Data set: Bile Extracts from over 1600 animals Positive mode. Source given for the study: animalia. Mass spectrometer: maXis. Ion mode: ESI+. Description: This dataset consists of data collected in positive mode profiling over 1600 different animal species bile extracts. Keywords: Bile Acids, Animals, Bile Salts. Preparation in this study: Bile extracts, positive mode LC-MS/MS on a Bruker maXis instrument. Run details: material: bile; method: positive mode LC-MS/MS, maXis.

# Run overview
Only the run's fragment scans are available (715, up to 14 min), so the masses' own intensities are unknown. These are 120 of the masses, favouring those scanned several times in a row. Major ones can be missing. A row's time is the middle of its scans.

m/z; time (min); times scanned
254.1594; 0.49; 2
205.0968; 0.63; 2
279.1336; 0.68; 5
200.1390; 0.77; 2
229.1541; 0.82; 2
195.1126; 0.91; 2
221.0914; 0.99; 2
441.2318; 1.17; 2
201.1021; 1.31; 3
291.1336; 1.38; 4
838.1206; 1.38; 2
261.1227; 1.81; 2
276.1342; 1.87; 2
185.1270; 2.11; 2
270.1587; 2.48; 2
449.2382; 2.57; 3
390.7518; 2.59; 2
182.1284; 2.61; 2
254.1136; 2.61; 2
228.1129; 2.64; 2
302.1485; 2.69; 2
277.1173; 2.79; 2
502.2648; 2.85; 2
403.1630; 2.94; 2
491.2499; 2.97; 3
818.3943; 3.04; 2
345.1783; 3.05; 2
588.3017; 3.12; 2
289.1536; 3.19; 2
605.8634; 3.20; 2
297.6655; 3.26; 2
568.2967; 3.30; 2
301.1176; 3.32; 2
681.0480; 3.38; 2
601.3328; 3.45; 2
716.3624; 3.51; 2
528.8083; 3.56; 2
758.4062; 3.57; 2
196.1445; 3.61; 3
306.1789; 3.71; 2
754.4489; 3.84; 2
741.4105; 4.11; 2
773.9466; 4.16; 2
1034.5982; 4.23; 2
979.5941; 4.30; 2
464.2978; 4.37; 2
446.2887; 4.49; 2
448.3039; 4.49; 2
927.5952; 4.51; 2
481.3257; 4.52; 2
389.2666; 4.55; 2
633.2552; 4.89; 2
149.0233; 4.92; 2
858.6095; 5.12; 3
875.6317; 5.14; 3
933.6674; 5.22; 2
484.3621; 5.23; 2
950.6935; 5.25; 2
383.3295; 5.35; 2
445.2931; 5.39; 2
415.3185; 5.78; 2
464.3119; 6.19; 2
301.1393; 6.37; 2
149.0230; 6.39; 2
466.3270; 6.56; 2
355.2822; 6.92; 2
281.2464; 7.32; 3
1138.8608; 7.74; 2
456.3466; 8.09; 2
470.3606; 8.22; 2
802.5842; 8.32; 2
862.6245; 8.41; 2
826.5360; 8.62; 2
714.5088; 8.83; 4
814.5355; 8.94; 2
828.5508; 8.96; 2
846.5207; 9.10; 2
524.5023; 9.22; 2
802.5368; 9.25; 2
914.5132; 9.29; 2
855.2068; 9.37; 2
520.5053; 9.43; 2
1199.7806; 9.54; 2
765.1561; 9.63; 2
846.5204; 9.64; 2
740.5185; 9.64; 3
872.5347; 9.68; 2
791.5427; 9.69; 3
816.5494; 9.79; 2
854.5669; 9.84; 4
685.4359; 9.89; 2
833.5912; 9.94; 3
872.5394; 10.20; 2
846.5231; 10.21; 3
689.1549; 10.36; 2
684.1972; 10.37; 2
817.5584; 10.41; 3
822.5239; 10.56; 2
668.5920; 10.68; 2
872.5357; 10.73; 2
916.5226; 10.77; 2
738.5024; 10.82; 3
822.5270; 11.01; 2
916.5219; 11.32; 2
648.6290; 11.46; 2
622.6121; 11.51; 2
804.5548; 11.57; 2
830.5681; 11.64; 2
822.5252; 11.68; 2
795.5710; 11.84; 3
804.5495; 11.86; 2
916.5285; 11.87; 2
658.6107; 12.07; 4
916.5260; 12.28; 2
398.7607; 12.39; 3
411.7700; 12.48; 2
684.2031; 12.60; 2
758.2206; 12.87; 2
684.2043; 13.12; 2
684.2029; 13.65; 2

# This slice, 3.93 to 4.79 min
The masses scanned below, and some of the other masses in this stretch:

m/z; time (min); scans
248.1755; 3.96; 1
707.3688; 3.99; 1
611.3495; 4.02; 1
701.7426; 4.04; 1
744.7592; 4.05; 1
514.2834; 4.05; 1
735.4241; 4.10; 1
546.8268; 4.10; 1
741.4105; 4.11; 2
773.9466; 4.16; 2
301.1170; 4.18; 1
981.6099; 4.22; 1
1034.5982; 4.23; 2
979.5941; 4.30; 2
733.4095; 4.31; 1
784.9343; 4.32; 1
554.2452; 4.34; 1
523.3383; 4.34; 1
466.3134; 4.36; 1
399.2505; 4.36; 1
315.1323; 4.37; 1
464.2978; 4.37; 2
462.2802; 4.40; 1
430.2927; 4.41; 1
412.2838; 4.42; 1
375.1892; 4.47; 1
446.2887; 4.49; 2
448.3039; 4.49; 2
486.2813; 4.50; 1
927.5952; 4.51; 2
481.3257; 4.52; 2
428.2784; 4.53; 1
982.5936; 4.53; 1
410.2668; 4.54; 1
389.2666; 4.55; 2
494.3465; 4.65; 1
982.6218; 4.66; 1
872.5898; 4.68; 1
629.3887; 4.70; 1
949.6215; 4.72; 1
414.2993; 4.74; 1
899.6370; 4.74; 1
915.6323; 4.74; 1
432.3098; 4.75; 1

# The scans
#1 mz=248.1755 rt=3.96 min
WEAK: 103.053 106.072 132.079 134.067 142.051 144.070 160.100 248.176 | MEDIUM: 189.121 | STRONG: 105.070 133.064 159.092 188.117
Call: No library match. Ranked ion formulas (unconfirmed): C14H22N3O+ 0.61. The first would be C14H21N3O as [M+H]+. If C14H22N3O+: assigned product ions: 188.117 C11H14N3+, 159.092 C10H11N2+, 133.064 C9H9O+, 105.070 C8H9+, 103.053 C8H7+.

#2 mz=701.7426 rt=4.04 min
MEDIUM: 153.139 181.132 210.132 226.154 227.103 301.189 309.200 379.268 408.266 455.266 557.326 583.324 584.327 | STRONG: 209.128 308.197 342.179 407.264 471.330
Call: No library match. No formula scored well. Low-mass fragments fit 153.139 C9H17N2+.

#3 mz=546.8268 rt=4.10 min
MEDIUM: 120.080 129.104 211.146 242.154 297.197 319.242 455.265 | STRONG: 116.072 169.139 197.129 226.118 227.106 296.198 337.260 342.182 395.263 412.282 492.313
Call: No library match. No formula scored well. Low-mass fragments fit 120.080 C8H10N+, 116.072 C5H10NO2+.

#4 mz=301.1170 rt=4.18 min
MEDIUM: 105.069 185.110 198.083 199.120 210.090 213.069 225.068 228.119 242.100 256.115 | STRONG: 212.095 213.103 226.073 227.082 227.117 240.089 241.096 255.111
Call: Ion C16H17N2O4+, likely [M+H]+ of C16H16N2O4; structure open. (p = 0.87).
Peak formulas, by exact mass: 105.069 = C8H9+ (C8H8N2O4 lost) | 210.090 = C14H12NO+ (C2H5NO3 lost) | 213.103 = C13H13N2O+ (C3H4O3 lost) | 227.082 = C13H11N2O2+ (C3H6O2 lost) | 227.117 = C14H15N2O+ (C2H2O3 lost) | 241.096 = C14H13N2O2+ (C2H4O2 lost) | 255.111 = C15H15N2O2+ (CH2O2 lost)

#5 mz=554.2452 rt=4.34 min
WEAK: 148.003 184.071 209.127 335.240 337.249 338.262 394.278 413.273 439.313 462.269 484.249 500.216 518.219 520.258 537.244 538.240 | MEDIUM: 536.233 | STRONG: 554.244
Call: Ion formula probably C29H36N3O8+. This scan alone may not settle the call. (p = 0.71).
Peak formulas, by exact mass: 184.071 = C7H10N3O3+ | 209.127 = C11H17N2O2+ | 500.216 = C29H30N3O5+ (3 H2O lost) | 536.233 = C29H34N3O7+ (H2O lost) | 554.244 = precursor

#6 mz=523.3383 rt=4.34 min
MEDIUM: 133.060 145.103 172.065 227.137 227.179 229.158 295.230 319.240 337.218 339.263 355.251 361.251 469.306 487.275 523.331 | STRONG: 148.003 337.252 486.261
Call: Tentatively Asn-CA, CC(CCC(=O)NC(CC(N)=O)C(=O)O)C1CCC2C3C(O)CC4CC(O)CCC4(C)C3CC(O)C12C or a related isomer (C28H46N2O7, [M+H]+). (p = 0.51). Class: Steroids and steroid derivatives. This scan alone may not settle the call.
Ranked candidates for C28H46N2O7 [M+H]+: Asn-CA, CC(CCC(=O)NC(CC(N)=O)C(=O)O)C1CCC2C3C(O)CC4CC(O)CCC4(C)C3CC(O)C12C 18% | not listed 82%
Peak formulas, by exact mass: 133.060 = C4H9N2O3+ | 227.137 = C11H19N2O3+ | 227.179 = C17H23+ | 229.158 = C16H21O+ | 337.218 = C16H33O7+ (C12H14N2 lost) | 339.263 = C19H35N2O3+ (C9H12O4 lost) | 361.251 = C26H33O+ | 469.306 = C28H41N2O4+ (3 H2O lost) | 523.331 = precursor

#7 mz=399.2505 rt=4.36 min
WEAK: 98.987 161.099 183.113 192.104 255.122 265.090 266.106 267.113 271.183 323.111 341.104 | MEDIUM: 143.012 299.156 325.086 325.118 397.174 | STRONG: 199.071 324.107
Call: Ion formula probably C18H40O7P+. Much of the strong signal is not assigned to this ion.

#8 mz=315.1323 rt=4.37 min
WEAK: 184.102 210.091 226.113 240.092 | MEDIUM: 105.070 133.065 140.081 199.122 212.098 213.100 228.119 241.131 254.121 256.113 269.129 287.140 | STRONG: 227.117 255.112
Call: Ion C17H19N2O4+, likely [M+H]+ of C17H18N2O4; structure open. (p = 0.90).
Peak formulas, by exact mass: 105.070 = C8H9+ | 133.065 = C9H9O+ (C8H10N2O3 lost) | 199.122 = C13H15N2+ (C4H4O4 lost) | 210.091 = C14H12NO+ (C3H7NO3 lost) | 213.100 = C13H13N2O+ (C4H6O3 lost) | 227.117 = C14H15N2O+ (C3H4O3 lost) | 255.112 = C15H15N2O2+ (C2H4O2 lost) | 269.129 = C16H17N2O2+ (CH2O2 lost) | 287.140 = C16H19N2O3+ (CO lost)

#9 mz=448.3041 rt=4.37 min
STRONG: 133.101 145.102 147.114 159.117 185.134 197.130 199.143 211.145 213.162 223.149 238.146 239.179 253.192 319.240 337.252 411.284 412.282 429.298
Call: Tentatively glycohyocholic acid, CC(CCC(=O)NCC(=O)O)C1CCC2C3C(O)C(O)C4CC(O)CCC4(C)C3CCC12C or a related isomer (C26H43NO6, [M+H-H2O]+). (p = 0.69). Class: Steroids and steroid derivatives.
Ranked candidates: glycohyocholic acid, CC(CCC(=O)NCC(=O)O)C1CCC2C3C(O)C(O)C4CC(O)CCC4(C)C3CCC12C as [M+H-H2O]+ 8% | CC(CCC(=O)NCC(=O)O)C1CCC2C3C(O)C=C4CC(O)CCC4(C)C3CCC12C as [M+H]+ 5% | not listed 87%
Peak formulas, by exact mass: 133.101 = C10H13+ | 145.102 = C11H13+ | 159.117 = C12H15+ | 185.134 = C14H17+ | 197.130 = C15H17+ | 213.162 = C16H21+ | 223.149 = C17H19+ | 239.179 = C18H23+ | 253.192 = C19H25+ (C7H17NO5 lost) | 319.240 = C24H31+ | 337.252 = C24H33O+ | 412.282 = C26H38NO3+ (2 H2O lost)

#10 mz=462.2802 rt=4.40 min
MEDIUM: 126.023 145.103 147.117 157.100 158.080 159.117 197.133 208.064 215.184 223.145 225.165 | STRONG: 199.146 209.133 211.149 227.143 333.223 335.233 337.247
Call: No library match. No formula scored well. Low-mass fragments fit 159.117 C12H15+.

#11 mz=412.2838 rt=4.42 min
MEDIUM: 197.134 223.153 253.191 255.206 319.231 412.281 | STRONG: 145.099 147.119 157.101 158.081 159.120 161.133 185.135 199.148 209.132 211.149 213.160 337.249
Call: Ion formula C26H38NO3+; adduct and structure open. Possibly formed in the source. (p = 0.93).
Peak formulas, by exact mass: 145.099 = C11H13+ | 157.101 = C12H13+ | 158.081 = C7H12NO3+ | 161.133 = C12H17+ | 199.148 = C15H19+ | 209.132 = C16H17+ | 211.149 = C16H19+ | 337.249 = C24H33O+ (C2H5NO2 lost) | 412.281 = precursor

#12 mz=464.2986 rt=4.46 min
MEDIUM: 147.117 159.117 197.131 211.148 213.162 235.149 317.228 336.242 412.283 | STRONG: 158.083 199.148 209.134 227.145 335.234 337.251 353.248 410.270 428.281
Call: Ion formula C26H42NO6+; adduct and structure open. (p = 0.92). Class: Steroids and steroid derivatives.
Peak formulas, by exact mass: 147.117 = C11H15+ | 159.117 = C12H15+ | 197.131 = C15H17+ | 199.148 = C15H19+ | 211.148 = C16H19+ | 213.162 = C16H21+ | 235.149 = C18H19+ | 335.234 = C24H31O+ | 337.251 = C24H33O+ | 353.248 = C24H33O2+ | 410.270 = C26H36NO3+ (3 H2O lost) | 428.281 = C26H38NO4+ (2 H2O lost)

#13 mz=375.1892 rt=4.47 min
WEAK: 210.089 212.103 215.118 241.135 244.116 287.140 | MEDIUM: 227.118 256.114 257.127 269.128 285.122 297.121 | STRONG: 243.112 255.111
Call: Ion C20H27N2O5+, likely [M+H]+ of C20H26N2O5; structure open. (p = 0.90).
Peak formulas, by exact mass: 210.089 = C14H12NO+ (C6H15NO4 lost) | 215.118 = C13H15N2O+ (C7H12O4 lost) | 227.118 = C14H15N2O+ (C6H12O4 lost) | 243.112 = C14H15N2O2+ (C6H12O3 lost) | 255.111 = C15H15N2O2+ (C5H12O3 lost) | 257.127 = C15H17N2O2+ (C5H10O3 lost) | 269.128 = C16H17N2O2+ (C4H10O3 lost) | 285.122 = C16H17N2O3+ (C4H10O2 lost) | 287.140 = C16H19N2O3+ (C4H8O2 lost) | 297.121 = C17H17N2O3+

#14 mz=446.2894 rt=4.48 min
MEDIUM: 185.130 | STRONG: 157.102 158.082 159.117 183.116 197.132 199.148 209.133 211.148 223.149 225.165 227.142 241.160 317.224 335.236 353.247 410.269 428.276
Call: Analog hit: 1beta-Hydroxycholic acid | CC(CCC(=O)O)C1CCC2C3C(O)CC4CC(O)CC(O)C4(C)C3CC(O)C12C | [M+H-2H2O]+ | delta +57.0215 | +C2H3NO. That gives C26H40NO5+. The formula is firmer than the structure.
Peak formulas, by exact mass: 157.102 = C12H13+ | 159.117 = C12H15+ | 183.116 = C14H15+ | 185.130 = C14H17+ | 197.132 = C15H17+ | 199.148 = C15H19+ | 209.133 = C16H17+ | 211.148 = C16H19+ | 223.149 = C17H19+ | 225.165 = C17H21+ | 227.142 = C16H19O+ | 317.224 = C24H29+ | 335.236 = C24H31O+ | 353.247 = C24H33O2+ (C2H7NO3 lost) | 410.269 = C26H36NO3+ (2 H2O lost) | 428.276 = C26H38NO4+ (H2O lost)

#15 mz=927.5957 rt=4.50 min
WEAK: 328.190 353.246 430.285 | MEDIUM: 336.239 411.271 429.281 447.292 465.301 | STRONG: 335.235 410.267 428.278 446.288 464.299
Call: Ion formula probably C52H83N2O12+. (p = 0.86). Class: Steroids and steroid derivatives.
Peak formulas, by exact mass: 328.190 = C20H26NO3+ | 335.235 = C24H31O+ | 353.246 = C24H33O2+ | 410.267 = C26H36NO3+ | 428.278 = C26H38NO4+ | 446.288 = C26H40NO5+ | 464.299 = C26H42NO6+

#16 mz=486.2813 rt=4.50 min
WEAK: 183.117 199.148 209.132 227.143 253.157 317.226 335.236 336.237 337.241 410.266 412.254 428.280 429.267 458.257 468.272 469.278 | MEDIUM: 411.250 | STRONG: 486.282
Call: Ion C26H41NNaO6+, likely [M+Na]+ of C26H41NO6; structure open. (p = 0.91). Class: Steroids and steroid derivatives.
Ranked candidates for C26H41NO6 [M+Na]+: 7-oxo-glycodeoxycholate, CC(CCC(=O)NCC(=O)O)C1CCC2C3C(=O)CC4CC(O)CCC4(C)C3CC(O)C12C 48% | not listed 52%
Peak formulas, by exact mass: 183.117 = C14H15+ | 199.148 = C15H19+ | 209.132 = C16H17+ | 227.143 = C16H19O+ | 317.226 = C24H29+ | 411.250 = C24H36NaO4+ (C2H5NO2 lost) | 428.280 = C26H38NO4+ | 468.272 = C26H39NNaO5+ (H2O lost) | 486.282 = precursor

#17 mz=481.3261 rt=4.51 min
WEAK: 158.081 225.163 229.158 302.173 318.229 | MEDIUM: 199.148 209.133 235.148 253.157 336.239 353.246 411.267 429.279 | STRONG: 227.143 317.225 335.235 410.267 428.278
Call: Elutes with scan 16, and together they fit one molecule, C26H41NO6, as [M+Na]+ there and [M+NH4]+ here. [M+NH4]+ of C26H41NO6; best candidate, uncertain: 7-oxo-glycodeoxycholate, CC(CCC(=O)NCC(=O)O)C1CCC2C3C(=O)CC4CC(O)CCC4(C)C3CC(O)C12C. (p = 0.64). Class: Steroids and steroid derivatives.
Ranked candidates for C26H41NO6 [M+NH4]+: 7-oxo-glycodeoxycholate, CC(CCC(=O)NCC(=O)O)C1CCC2C3C(=O)CC4CC(O)CCC4(C)C3CC(O)C12C 64% | not listed 36%
Peak formulas, by exact mass: 158.081 = C7H12NO3+ | 199.148 = C15H19+ | 209.133 = C16H17+ | 225.163 = C17H21+ | 227.143 = C16H19O+ | 229.158 = C16H21O+ | 235.148 = C18H19+ | 253.157 = C18H21O+ | 317.225 = C24H29+ | 353.246 = C24H33O2+ | 410.267 = C26H36NO3+ | 411.267 = C25H35N2O3+ | 428.278 = C26H38NO4+ (2 H2O + NH3 lost)

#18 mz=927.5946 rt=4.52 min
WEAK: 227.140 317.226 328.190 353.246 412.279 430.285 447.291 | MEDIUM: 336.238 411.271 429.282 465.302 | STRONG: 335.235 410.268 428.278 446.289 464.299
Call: Elutes with scan 17, and the two masses fit one molecule, C26H41NO6, as [M+NH4]+ there and [2M+H]+ here. That would make the ion C52H83N2O12+.
Peak formulas, by exact mass: 317.226 = C24H29+ | 328.190 = C20H26NO3+ | 335.235 = C24H31O+ | 410.268 = C26H36NO3+ | 428.278 = C26H38NO4+ | 446.289 = C26H40NO5+ | 464.299 = C26H42NO6+

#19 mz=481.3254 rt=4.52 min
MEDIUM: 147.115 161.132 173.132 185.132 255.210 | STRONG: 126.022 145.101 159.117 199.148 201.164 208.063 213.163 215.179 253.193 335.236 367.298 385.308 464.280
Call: Comes out with scan 16, and the two masses fit one molecule, C26H41NO6, as [M+Na]+ there and [M+NH4]+ here. [M+NH4]+ of C26H41NO6; best candidate, uncertain: 7-oxo-glycodeoxycholate, CC(CCC(=O)NCC(=O)O)C1CCC2C3C(=O)CC4CC(O)CCC4(C)C3CC(O)C12C. (p = 0.59). Class: Steroids and steroid derivatives. This scan alone may not settle the call.
Ranked candidates for C26H41NO6 [M+NH4]+: 7-oxo-glycodeoxycholate, CC(CCC(=O)NCC(=O)O)C1CCC2C3C(=O)CC4CC(O)CCC4(C)C3CC(O)C12C 59% | not listed 41%
Peak formulas, by exact mass: 145.101 = C11H13+ | 147.115 = C11H15+ | 159.117 = C12H15+ | 161.132 = C12H17+ | 173.132 = C13H17+ | 185.132 = C14H17+ | 199.148 = C15H19+ | 201.164 = C15H21+ | 213.163 = C16H21+ | 215.179 = C16H23+ | 253.193 = C19H25+ | 255.210 = C19H27+ | 335.236 = C24H31O+ | 367.298 = C21H39N2O3+ (C5H6O3 lost) | 385.308 = C21H41N2O4+ (C5H4O2 lost)

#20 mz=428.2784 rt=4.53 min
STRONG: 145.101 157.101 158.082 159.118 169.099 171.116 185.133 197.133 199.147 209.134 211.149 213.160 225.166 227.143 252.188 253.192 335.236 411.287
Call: Appears at about the same time as scan 17, and together they fit one molecule, C26H41NO6, as [M+NH4]+ there and [M+H-2H2O]+ here. So this ion is probably C26H38NO4+.
Peak formulas, by exact mass: 145.101 = C11H13+ | 157.101 = C12H13+ | 158.082 = C7H12NO3+ | 169.099 = C13H13+ | 171.116 = C13H15+ | 185.133 = C14H17+ | 197.133 = C15H17+ | 199.147 = C15H19+ | 211.149 = C16H19+ | 227.143 = C16H19O+ | 253.192 = C19H25+ (C7H13NO4 lost) | 335.236 = C24H31O+ (C2H7NO3 lost)

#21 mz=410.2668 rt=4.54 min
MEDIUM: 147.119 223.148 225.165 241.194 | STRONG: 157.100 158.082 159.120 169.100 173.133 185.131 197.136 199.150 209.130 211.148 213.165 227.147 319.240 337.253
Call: Ion formula C26H36NO3+; adduct and structure open. Possibly formed in the source. (p = 0.90).
Peak formulas, by exact mass: 157.100 = C12H13+ | 158.082 = C7H12NO3+ | 169.100 = C13H13+ | 173.133 = C13H17+ | 185.131 = C14H17+ | 209.130 = C16H17+ | 211.148 = C16H19+ (C10H17NO3 lost) | 223.148 = C17H19+ (C9H17NO3 lost) | 225.165 = C17H21+ (C9H15NO3 lost) | 241.194 = C18H25+ (C8H11NO3 lost) | 319.240 = C24H31+ (C2H5NO3 lost) | 337.253 = C24H33O+ (C2H3NO2 lost)

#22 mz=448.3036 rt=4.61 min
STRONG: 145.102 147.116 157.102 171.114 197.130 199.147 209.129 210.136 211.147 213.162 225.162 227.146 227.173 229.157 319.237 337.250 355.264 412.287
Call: [M+H-H2O]+ of C26H43NO6; best candidate, uncertain: glycocholic acid, CC(CCC(=O)NCC(=O)O)C1CCC2C3C(O)CC4CC(O)CCC4(C)C3CC(O)C12C. (p = 0.67). Class: Steroids and steroid derivatives.
Ranked candidates for C26H43NO6 [M+H-H2O]+: glycocholic acid, CC(CCC(=O)NCC(=O)O)C1CCC2C3C(O)CC4CC(O)CCC4(C)C3CC(O)C12C 67% | CC(CCC(=O)NCC(=O)O)C1CCC2C3(O)CCC4CC(O)CCC4(C)C3CC(O)C12C 3% | not listed 30%
Peak formulas, by exact mass: 145.102 = C11H13+ | 147.116 = C11H15+ | 157.102 = C12H13+ | 197.130 = C15H17+ | 199.147 = C15H19+ | 211.147 = C16H19+ | 213.162 = C16H21+ | 225.162 = C17H21+ | 229.157 = C16H21O+ | 337.250 = C24H33O+ | 355.264 = C24H35O2+ (C2H7NO3 lost) | 412.287 = C26H38NO3+ (2 H2O lost)

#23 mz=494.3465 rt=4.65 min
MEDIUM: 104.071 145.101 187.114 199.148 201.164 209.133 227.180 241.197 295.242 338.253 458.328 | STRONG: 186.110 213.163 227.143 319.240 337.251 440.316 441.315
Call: Tentatively CCOC(=O)CNC(=O)CCC(C)C1CCC2C3C(O)CC4CC(O)CCC4(C)C3CC(O)C12C or a related isomer (C28H47NO6, [M+H]+). (p = 0.52). Class: Steroids and steroid derivatives.
Ranked candidates for C28H47NO6 [M+H]+: CCOC(=O)CNC(=O)CCC(C)C1CCC2C3C(O)CC4CC(O)CCC4(C)C3CC(O)C12C 31% | not listed 69%
Peak formulas, by exact mass: 104.071 = C4H10NO2+ | 145.101 = C11H13+ | 199.148 = C15H19+ | 201.164 = C15H21+ | 209.133 = C16H17+ | 213.163 = C16H21+ | 227.143 = C16H19O+ | 227.180 = C17H23+ | 241.197 = C18H25+ | 440.316 = C28H42NO3+ (3 H2O lost) | 458.328 = C28H44NO4+ (2 H2O lost)

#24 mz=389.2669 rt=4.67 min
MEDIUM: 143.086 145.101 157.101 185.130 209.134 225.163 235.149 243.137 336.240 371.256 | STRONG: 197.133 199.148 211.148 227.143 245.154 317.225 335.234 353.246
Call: Ion formula C24H37O4+; adduct and structure open. (p = 1.00). Class: Steroids and steroid derivatives.
Peak formulas, by exact mass: 143.086 = C11H11+ | 145.101 = C11H13+ | 157.101 = C12H13+ | 197.133 = C15H17+ (C9H20O4 lost) | 199.148 = C15H19+ (C9H18O4 lost) | 211.148 = C16H19+ (C8H18O4 lost) | 225.163 = C17H21+ (C7H16O4 lost) | 227.143 = C16H19O+ (C8H18O3 lost) | 243.137 = C16H19O2+ (C8H18O2 lost) | 245.154 = C16H21O2+ (C8H16O2 lost) | 317.225 = C24H29+ | 335.234 = C24H31O+ (3 H2O lost) | 353.246 = C24H33O2+ (2 H2O lost) | 371.256 = C24H35O3+ (H2O lost)

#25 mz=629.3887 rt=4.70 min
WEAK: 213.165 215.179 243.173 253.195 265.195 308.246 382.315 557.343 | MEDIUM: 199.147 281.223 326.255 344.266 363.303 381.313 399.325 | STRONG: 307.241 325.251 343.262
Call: Ion formula probably C33H57O11+. This scan alone may not settle the call. (p = 0.83).
Peak formulas, by exact mass: 199.147 = C15H19+ | 215.179 = C16H23+ | 243.173 = C17H23O+ | 253.195 = C19H25+ | 265.195 = C20H25+ | 281.223 = C21H29+ | 307.241 = C23H31+ | 325.251 = C23H33O+ | 343.262 = C23H35O2+ | 399.325 = C27H43O2+ | 557.343 = C33H49O7+

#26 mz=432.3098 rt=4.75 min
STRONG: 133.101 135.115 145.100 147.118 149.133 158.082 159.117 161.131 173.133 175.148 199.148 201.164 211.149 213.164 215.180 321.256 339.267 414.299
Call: Ion formula C26H42NO4+; adduct and structure open. (p = 1.00). Class: Steroids and steroid derivatives. Possibly formed in the source.
Peak formulas, by exact mass: 133.101 = C10H13+ | 135.115 = C10H15+ | 145.100 = C11H13+ | 147.118 = C11H15+ | 149.133 = C11H17+ | 158.082 = C7H12NO3+ | 159.117 = C12H15+ | 161.131 = C12H17+ | 173.133 = C13H17+ | 175.148 = C13H19+ | 199.148 = C15H19+ | 201.164 = C15H21+ | 211.149 = C16H19+ | 213.164 = C16H21+ | 215.180 = C16H23+ | 321.256 = C24H33+ | 339.267 = C24H35O+ (C2H7NO3 lost) | 414.299 = C26H40NO3+ (H2O lost)

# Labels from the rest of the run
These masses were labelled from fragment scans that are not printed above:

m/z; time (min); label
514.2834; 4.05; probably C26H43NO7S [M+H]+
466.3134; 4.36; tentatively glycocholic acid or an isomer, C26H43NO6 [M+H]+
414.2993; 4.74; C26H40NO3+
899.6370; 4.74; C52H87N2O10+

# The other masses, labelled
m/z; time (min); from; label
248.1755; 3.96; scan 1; no label
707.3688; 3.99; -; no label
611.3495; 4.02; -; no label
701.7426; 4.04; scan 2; no label
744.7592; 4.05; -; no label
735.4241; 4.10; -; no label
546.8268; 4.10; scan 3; no label
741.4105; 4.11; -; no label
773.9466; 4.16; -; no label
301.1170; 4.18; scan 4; probably C16H16N2O4 [M+H]+
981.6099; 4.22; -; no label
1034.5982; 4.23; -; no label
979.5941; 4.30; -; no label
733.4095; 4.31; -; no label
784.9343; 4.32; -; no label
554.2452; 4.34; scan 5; tentatively C29H36N3O8+
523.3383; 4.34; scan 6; tentatively Asn-CA or an isomer, C28H46N2O7 [M+H]+
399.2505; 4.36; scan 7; tentatively C18H40O7P+ (the spectrum may be mixed)
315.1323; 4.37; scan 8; probably C17H18N2O4 [M+H]+
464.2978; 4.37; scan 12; C26H42NO6+
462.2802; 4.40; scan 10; no label
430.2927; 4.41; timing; probably [M+H-2H2O]+ of the molecule that gives 466.3134 (tentatively glycocholic acid or an isomer)
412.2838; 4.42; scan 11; probably C26H38NO3+
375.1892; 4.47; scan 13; probably C20H26N2O5 [M+H]+
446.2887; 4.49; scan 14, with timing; probably [M+H-H2O]+ of the molecule that gives 481.3257 (tentatively 7-oxo-glycodeoxycholate)
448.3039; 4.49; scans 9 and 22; tentatively glycohyocholic acid or an isomer, C26H43NO6 [M+H-H2O]+
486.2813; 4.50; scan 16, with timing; probably [M+Na]+ of the molecule that gives 481.3257 (tentatively 7-oxo-glycodeoxycholate)
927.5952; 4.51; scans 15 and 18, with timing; probably [2M+H]+ of the molecule that gives 481.3257 (tentatively 7-oxo-glycodeoxycholate)
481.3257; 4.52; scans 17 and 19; tentatively 7-oxo-glycodeoxycholate, C26H41NO6 [M+NH4]+
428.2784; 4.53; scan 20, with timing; probably [M+H-2H2O]+ of the molecule that gives 481.3257 (tentatively 7-oxo-glycodeoxycholate)
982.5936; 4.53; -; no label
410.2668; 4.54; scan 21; probably C26H36NO3+
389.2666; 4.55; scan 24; C24H37O4+
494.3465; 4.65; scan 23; tentatively CCOC(=O)CNC(=O)CCC(C)C1CCC2C3C(O)CC4CC(O)CCC4(C)C3CC(O)C12C or an isomer, C28H47NO6 [M+H]+
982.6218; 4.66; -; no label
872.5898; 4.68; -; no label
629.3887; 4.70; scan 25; tentatively C33H57O11+
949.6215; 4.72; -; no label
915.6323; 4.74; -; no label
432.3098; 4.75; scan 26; C26H42NO4+

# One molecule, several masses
- At 4.36 min, 2 masses probably come from one molecule, tentatively glycocholic acid or an isomer (C26H43NO6): 466.3134 [M+H]+ and 430.2927 [M+H-2H2O]+.
- At 4.52 min, 5 masses probably come from one molecule, tentatively 7-oxo-glycodeoxycholate (C26H41NO6): 481.3257 [M+NH4]+, 486.2813 [M+Na]+, 446.2887 [M+H-H2O]+, 428.2784 [M+H-2H2O]+ and 927.5952 [2M+H]+.